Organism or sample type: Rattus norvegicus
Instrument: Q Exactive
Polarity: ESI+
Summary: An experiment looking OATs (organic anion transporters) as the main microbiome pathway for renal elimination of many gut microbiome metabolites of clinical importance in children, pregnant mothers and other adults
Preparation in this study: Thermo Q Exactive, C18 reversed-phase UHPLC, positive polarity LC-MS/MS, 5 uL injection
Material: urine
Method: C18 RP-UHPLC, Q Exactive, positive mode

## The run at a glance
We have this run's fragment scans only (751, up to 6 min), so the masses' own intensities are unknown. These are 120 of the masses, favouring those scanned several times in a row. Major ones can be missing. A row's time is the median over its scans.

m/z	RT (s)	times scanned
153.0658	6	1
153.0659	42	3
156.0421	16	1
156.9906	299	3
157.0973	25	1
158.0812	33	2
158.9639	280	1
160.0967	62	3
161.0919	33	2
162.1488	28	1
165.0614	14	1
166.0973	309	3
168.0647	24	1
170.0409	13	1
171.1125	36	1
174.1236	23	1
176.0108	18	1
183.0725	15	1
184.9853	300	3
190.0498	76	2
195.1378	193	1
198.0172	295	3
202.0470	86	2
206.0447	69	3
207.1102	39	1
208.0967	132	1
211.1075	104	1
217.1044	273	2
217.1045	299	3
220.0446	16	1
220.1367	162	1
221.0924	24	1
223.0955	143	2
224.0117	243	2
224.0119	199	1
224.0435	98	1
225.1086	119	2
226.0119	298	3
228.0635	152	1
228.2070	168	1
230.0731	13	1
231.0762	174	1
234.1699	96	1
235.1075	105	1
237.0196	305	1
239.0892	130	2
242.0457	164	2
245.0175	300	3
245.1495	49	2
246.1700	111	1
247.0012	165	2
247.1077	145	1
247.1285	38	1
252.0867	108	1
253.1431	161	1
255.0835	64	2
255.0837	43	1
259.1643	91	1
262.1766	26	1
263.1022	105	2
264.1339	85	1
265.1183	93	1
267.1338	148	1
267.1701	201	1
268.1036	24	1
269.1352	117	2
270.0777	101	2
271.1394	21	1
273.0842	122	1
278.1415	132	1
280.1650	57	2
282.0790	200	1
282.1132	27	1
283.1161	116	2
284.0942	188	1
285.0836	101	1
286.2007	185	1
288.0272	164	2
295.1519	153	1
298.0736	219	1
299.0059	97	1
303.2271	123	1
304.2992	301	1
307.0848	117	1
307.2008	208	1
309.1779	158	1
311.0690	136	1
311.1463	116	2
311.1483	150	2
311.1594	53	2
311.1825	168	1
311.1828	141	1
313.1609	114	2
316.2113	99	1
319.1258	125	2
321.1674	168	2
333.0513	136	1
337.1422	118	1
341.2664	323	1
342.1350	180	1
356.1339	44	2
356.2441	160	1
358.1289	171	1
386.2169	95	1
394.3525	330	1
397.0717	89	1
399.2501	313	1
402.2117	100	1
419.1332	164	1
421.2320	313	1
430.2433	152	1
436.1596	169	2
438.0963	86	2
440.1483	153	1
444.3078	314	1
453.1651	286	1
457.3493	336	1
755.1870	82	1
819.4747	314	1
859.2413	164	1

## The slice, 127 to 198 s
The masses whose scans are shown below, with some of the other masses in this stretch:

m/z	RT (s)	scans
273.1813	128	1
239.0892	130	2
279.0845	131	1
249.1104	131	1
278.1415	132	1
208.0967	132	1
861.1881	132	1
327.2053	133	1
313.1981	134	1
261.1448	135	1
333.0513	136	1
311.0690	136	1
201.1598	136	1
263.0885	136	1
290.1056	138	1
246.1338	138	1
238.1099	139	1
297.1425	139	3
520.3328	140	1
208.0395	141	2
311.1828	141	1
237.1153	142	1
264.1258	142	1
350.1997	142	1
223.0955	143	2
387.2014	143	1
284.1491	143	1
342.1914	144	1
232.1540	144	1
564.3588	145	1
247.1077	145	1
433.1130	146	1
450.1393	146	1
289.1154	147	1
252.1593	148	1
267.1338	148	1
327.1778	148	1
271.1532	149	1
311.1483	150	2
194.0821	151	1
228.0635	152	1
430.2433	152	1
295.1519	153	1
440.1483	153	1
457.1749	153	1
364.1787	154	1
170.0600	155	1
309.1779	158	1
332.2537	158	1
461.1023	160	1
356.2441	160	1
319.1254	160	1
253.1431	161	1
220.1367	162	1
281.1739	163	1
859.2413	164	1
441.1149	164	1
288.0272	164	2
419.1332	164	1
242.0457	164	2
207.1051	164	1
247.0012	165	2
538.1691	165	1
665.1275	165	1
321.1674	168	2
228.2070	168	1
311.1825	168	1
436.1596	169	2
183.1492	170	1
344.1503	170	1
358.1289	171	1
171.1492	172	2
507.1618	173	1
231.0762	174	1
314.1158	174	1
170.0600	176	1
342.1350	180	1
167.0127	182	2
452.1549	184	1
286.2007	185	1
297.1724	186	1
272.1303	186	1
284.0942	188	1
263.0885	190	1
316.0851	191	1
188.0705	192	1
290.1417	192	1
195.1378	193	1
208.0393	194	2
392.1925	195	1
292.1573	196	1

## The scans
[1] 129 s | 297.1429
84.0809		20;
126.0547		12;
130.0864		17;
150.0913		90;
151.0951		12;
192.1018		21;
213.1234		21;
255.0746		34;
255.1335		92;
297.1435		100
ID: Assigned ions: 255.1335 C12H19N2O4+, 150.0913 C9H12NO+. Best ion formula, uncertain: C14H21N2O5+.

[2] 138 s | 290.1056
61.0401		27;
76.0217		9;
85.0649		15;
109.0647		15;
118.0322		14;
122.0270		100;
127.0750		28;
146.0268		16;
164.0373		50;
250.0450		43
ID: Ion C12H20NO5S+, likely [M+H]+ of C12H19NO5S; structure open. Class: Carboxylic acids and derivatives.

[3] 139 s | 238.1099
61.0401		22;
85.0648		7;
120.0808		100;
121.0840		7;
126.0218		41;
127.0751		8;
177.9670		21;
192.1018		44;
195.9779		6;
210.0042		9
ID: Ion C9H20NO4S+, likely [M+H]+ of C9H19NO4S; structure open. Class: Fatty Acyls. A better scan would help confirm this.
Structure candidates for C9H19NO4S [M+H]+, most likely first: Tau-C7:0, CCCCCCC(=O)NCCS(=O)(=O)O (in silico) 0.10; other 0.90

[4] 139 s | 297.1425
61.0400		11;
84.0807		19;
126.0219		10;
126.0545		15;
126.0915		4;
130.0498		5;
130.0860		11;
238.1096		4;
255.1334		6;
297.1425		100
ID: Ion C14H21N2O5+, likely [M+H]+ of C14H20N2O5; structure open. Class: Carboxylic acids and derivatives. A better scan would help confirm this.
Structure candidates, most likely first: CC(=O)NC(CCCCn1ccc(=O)c(O)c1C)C(=O)O as [M+H]+ (in silico) 0.05; CC(=O)NC(CCCC[n+]1cc(O)cc(CO)c1)C(=O)O as [M]+ 0.05; CC(=O)NC(CCCCn1cc(O)c(=O)cc1C)C(=O)O as [M+H]+ (in silico) 0.04; other 0.86

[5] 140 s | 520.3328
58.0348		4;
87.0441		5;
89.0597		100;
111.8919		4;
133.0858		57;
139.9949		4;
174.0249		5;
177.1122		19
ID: Peaks explained: 133.0858 C6H13O3+, 89.0597 C4H9O2+. C22H46O12, seen as [M+NH4]+; assigned to undecaethylene glycol, OCCOCCOCCOCCOCCOCCOCCOCCOCCOCCOCCO. Class: Organooxygen compounds.
Structure candidates for C22H46O12 [M+NH4]+, most likely first: undecaethylene glycol, OCCOCCOCCOCCOCCOCCOCCOCCOCCOCCOCCO 0.95; other 0.05

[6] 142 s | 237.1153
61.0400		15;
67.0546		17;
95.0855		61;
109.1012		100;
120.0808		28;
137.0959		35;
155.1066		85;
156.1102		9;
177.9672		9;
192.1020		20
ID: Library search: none. Candidate ion formulas, none certain: C10H21O4S+ 0.30. Fragments with one fitting formula: 120.0808 C8H10N+, 109.1012 C8H13+, 95.0855 C7H11+, 67.0546 C5H7+.

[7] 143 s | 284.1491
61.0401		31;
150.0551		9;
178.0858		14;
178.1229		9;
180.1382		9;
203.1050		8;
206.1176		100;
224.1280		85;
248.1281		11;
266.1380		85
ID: Fragment formulas: 266.1380 C14H20NO4+, 206.1176 C12H16NO2+. Ion C14H22NO5+, likely [M+H]+ of C14H21NO5; structure open.

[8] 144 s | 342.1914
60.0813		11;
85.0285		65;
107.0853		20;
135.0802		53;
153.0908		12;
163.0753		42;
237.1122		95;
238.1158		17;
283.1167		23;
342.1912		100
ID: Assigned product ions: 237.1122 C13H17O4+, 163.0753 C10H11O2+, 135.0802 C9H11O+, 85.0285 C4H5O2+. Lipid: CAR 10:3;O2 (C17H27NO6, [M+H]+).

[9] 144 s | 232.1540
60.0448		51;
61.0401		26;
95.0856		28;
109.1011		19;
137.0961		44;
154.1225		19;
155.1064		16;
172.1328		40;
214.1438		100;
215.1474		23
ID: Fragments: 214.1438 C11H20NO3+, 137.0961 C9H13O+, 60.0448 C2H6NO+. The ion is C11H22NO4+.

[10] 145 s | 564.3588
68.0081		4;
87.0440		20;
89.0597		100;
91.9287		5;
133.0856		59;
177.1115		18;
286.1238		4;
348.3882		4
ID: Assigned product ions: 177.1115 C8H17O4+, 133.0856 C6H13O3+, 89.0597 C4H9O2+, 87.0440 C4H7O2+. C24H50O13, seen as [M+NH4]+; assigned to dodecaethylene glycol, OCCOCCOCCOCCOCCOCCOCCOCCOCCOCCOCCOCCO. Class: Organooxygen compounds.
Structure candidates for C24H50O13 [M+NH4]+, most likely first: dodecaethylene glycol, OCCOCCOCCOCCOCCOCCOCCOCCOCCOCCOCCOCCO 0.96; other 0.04

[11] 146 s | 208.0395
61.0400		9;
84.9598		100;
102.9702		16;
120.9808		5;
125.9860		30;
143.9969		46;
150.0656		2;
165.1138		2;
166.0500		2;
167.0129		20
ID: Likely calcium adduct ion: CaC7H10N3O2+.

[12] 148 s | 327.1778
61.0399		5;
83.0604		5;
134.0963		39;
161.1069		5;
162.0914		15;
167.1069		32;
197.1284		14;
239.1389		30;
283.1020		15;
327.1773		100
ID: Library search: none. Candidate ion formulas, none certain: C13H23N6O4+ 0.24. Fragments with one fitting formula: 161.1069 C10H13N2+, 134.0963 C9H12N+, 83.0604 C4H7N2+.

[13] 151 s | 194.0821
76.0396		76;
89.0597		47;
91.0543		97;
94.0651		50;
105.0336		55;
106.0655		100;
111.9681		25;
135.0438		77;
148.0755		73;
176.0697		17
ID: Ion C10H12NO3+, likely [M+H]+ of C10H11NO3; structure open. A better scan would help confirm this.
Structure candidates for C10H11NO3 [M+H]+, most likely first: 4-Anilino-4-oxobutanoic acid, O=C(O)CCC(=O)Nc1ccccc1 0.13; actarit, CC(=O)Nc1ccc(CC(=O)O)cc1 0.05; Phenylacetylglycine, O=C(O)CNC(=O)Cc1ccccc1 0.03; other 0.79

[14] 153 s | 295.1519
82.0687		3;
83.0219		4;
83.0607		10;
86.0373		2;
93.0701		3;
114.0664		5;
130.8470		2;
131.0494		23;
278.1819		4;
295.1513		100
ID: The ion is C14H24NaO5+. This ion alone may not settle the call.

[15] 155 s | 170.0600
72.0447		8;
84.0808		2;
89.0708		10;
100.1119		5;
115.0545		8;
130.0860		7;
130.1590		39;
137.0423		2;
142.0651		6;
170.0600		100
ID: Best ion formula, uncertain: C11H8NO+. This ion alone may not settle the call.

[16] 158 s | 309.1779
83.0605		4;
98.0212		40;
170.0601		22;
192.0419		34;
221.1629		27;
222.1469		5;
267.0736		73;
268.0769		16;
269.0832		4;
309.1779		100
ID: The ion is C14H26N2NaO4+. This ion alone may not settle the call.

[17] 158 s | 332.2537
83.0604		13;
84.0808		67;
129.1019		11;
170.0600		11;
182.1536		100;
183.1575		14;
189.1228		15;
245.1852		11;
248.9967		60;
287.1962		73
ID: Fragment formulas: 287.1962 C14H27N2O4+, 182.1536 C11H20NO+. Best ion formula, uncertain: C16H34N3O4+. Class: Carboxylic acids and derivatives.

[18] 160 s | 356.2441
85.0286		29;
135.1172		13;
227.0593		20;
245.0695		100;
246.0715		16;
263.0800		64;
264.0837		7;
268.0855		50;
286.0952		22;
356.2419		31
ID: The ion is C19H34NO5+. A better scan would help confirm this. Much of the strong signal is not assigned to this ion.

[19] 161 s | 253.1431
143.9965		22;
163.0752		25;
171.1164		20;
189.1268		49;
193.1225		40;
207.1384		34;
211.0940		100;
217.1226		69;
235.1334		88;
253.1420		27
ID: Assigned ions: 235.1334 C14H19O3+, 217.1226 C14H17O2+, 193.1225 C12H17O2+, 189.1268 C13H17O+. The ion is C14H21O4+.

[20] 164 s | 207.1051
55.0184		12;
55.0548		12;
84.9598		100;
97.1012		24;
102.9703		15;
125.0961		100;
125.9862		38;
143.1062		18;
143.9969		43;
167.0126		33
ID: Likely calcium adduct ion: CaC11H19O+.

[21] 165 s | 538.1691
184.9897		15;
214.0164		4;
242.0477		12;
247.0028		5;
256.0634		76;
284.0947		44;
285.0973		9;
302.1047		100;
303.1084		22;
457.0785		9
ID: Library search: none. Candidate ion formulas, none certain: C26H27F3NO8+ 0.26.

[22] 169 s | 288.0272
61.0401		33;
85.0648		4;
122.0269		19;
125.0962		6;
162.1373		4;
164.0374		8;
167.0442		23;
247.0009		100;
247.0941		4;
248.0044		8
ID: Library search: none. Candidate ion formulas, none certain: C9H10N3O6S+ 0.08.

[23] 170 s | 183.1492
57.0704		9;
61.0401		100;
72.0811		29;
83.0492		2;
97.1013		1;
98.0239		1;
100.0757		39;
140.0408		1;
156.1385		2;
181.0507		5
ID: Best ion formula, uncertain: C10H19N2O+. This spectrum alone may not be enough to confirm it.

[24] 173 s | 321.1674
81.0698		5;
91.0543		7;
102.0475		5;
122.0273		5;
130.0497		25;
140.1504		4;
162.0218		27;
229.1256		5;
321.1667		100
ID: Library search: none. No formula scored well. Fragments with one fitting formula: 130.0497 C5H8NO3+, 91.0543 C7H7+, 81.0698 C6H9+.

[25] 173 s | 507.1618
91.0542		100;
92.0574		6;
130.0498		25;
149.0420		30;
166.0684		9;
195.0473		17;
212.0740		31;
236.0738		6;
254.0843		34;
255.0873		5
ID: Assigned ions: 254.0843 C12H16NO3S+, 212.0740 C10H14NO2S+, 149.0420 C9H9S+, 91.0542 C7H7+. Best ion formula, uncertain: C24H31N2O6S2+.

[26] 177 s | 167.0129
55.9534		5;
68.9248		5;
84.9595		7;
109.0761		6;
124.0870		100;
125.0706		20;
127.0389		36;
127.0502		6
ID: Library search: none. No formula scored well.

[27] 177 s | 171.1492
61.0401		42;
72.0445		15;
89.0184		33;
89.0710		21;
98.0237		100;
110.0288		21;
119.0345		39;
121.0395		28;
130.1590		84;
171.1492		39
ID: Best ion formula, uncertain: C9H19N2O+. This spectrum alone may not be enough to confirm it. Much of the strong signal is not assigned to this ion.

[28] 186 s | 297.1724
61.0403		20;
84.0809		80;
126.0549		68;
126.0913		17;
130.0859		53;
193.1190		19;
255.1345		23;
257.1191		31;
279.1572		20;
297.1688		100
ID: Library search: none. No formula scored well. Fragments with one fitting formula: 126.0913 C7H12NO+, 84.0809 C5H10N+.

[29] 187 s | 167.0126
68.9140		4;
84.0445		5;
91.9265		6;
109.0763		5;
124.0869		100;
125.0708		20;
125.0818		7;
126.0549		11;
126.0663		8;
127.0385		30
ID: Likely iron adduct ion: FeC5H12ONa+. A better scan would help confirm this.

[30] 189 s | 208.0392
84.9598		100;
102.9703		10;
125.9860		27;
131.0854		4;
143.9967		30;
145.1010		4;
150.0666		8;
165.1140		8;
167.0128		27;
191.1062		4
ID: Likely calcium adduct ion: CaC7H10N3O2+.

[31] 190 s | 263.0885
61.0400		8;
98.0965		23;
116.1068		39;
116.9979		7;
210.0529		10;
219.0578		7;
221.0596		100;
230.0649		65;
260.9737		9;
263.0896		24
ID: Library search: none. No formula scored well. Fragments with one fitting formula: 98.0965 C6H12N+.

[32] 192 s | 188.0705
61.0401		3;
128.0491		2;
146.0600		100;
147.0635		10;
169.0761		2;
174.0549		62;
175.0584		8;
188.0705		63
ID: Assigned product ions: 174.0549 C10H8NO2+, 146.0600 C9H8NO+. The ion is C11H10NO2+.

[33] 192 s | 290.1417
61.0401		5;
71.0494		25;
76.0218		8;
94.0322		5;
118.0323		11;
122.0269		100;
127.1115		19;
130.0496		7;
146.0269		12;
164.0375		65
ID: Fragments: 164.0375 C5H10NO3S+, 127.1115 C8H15O+, 122.0269 C3H8NO2S+, 71.0494 C4H7O+. Ion C13H24NO4S+, likely [M+H]+ of C13H23NO4S; structure open. Class: Carboxylic acids and derivatives.

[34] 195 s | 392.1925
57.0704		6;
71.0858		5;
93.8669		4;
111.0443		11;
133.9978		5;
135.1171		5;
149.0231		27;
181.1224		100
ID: Fragment formulas: 181.1224 C11H17O2+, 149.0231 C8H5O3+. Ion C17H30NO9+, likely [M+NH4]+ of C17H26O9; structure open.

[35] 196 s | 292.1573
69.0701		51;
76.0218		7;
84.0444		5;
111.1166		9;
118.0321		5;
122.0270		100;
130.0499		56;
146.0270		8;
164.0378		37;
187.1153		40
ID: Ion C13H26NO4S+, likely [M+H]+ of C13H25NO4S; structure open. Class: Carboxylic acids and derivatives.
Structure candidates for C13H25NO4S [M+H]+, most likely first: CCCCCCCC(O)SCC(NC(C)=O)C(=O)O (in silico) 0.09; CCCCCC(CCO)SCC(NC(C)=O)C(=O)O (in silico) 0.03; other 0.88

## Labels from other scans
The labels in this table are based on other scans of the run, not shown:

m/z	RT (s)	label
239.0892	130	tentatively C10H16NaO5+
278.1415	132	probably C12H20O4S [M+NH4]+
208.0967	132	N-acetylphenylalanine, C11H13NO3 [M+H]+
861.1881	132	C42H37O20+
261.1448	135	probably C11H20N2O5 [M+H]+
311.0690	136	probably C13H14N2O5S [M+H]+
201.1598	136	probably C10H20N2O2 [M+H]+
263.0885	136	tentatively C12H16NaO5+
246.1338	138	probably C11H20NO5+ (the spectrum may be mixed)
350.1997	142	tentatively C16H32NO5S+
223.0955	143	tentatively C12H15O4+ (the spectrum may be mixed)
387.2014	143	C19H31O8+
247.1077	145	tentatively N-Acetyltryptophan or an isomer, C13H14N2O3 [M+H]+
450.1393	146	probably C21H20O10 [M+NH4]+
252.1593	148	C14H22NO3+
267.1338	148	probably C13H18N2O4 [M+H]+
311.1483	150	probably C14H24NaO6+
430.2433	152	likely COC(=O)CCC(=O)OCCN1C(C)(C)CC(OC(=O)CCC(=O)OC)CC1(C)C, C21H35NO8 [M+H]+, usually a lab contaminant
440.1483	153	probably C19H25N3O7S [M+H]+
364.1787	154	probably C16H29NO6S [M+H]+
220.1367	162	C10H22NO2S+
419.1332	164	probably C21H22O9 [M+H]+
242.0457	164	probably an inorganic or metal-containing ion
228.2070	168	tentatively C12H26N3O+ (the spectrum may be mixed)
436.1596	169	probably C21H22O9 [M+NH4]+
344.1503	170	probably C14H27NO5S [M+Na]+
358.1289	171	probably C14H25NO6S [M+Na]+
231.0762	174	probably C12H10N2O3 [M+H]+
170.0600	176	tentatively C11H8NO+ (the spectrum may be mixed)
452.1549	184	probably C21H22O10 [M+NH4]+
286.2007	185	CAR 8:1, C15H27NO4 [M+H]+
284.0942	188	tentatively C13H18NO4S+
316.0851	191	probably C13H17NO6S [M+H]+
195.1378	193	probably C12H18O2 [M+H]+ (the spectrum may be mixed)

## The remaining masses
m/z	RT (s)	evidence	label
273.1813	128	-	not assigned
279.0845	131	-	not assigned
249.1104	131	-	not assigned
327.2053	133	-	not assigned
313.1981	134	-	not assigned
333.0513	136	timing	probably [M+Na]+ of the molecule that gives 311.0690 (C13H14N2O5S)
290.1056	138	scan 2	probably C12H19NO5S [M+H]+
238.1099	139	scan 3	probably C9H19NO4S [M+H]+
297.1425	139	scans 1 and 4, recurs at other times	probably C14H20N2O5 [M+H]+ (perhaps background, or a peak's tail)
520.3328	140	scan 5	undecaethylene glycol, C22H46O12 [M+NH4]+, usually a lab contaminant
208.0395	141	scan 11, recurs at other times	probably a calcium adduct ion (perhaps background, or a peak's tail)
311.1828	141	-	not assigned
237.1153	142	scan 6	not assigned
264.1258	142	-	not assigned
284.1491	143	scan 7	probably C14H21NO5 [M+H]+
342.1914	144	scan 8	CAR 10:3;O2, C17H27NO6 [M+H]+
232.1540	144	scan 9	C11H22NO4+
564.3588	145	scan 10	dodecaethylene glycol, C24H50O13 [M+NH4]+, usually a lab contaminant
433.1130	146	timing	probably [M+H]+ of the molecule that gives 450.1393 (C21H20O10)
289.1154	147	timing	probably [M+Na]+ of the molecule that gives 267.1338 (C13H18N2O4)
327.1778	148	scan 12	not assigned
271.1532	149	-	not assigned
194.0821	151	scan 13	probably C10H11NO3 [M+H]+
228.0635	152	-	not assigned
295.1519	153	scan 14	probably C14H24NaO5+
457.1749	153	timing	probably [M+NH4]+ of the molecule that gives 440.1483 (C19H25N3O7S)
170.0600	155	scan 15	tentatively C11H8NO+
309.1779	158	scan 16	probably C14H26N2NaO4+
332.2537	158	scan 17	tentatively C16H34N3O4+
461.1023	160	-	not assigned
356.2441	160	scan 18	probably C19H34NO5+ (the spectrum may be mixed)
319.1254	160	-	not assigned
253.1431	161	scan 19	C14H21O4+
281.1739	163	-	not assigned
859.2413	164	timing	probably [2M+Na]+ of the molecule that gives 419.1332 (C21H22O9)
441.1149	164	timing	probably [M+Na]+ of the molecule that gives 419.1332 (C21H22O9)
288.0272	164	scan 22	not assigned
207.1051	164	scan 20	probably a calcium adduct ion
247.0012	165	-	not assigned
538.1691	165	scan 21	not assigned
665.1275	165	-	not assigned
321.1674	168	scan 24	not assigned
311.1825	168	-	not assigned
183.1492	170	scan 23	tentatively C10H19N2O+
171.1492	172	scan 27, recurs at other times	tentatively C9H19N2O+ (the spectrum may be mixed) (perhaps background, or a peak's tail)
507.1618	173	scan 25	tentatively C24H31N2O6S2+
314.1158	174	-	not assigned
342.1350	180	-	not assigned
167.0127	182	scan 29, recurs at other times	probably an iron adduct ion (perhaps background, or a peak's tail)
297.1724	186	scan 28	not assigned
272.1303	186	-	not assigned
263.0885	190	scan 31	not assigned
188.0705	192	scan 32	C11H10NO2+
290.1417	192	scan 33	probably C13H23NO4S [M+H]+
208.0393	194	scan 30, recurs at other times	probably a calcium adduct ion (perhaps background, or a peak's tail)
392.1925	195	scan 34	probably C17H26O9 [M+NH4]+
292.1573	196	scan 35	probably C13H25NO4S [M+H]+

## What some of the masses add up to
- At 136 s, 2 masses probably come from one molecule, C13H14N2O5S: 311.0690 [M+H]+ and 333.0513 [M+Na]+.
- At 146 s, 2 masses probably come from one molecule, C21H20O10: 450.1393 [M+NH4]+ and 433.1130 [M+H]+.
- At 148 s, 2 masses probably come from one molecule, C13H18N2O4: 267.1338 [M+H]+ and 289.1154 [M+Na]+.
- At 153 s, 2 masses probably come from one molecule, C19H25N3O7S: 440.1483 [M+H]+ and 457.1749 [M+NH4]+.
- At 164 s, 3 masses probably come from one molecule, C21H22O9: 419.1332 [M+H]+, 441.1149 [M+Na]+ and 859.2413 [2M+Na]+.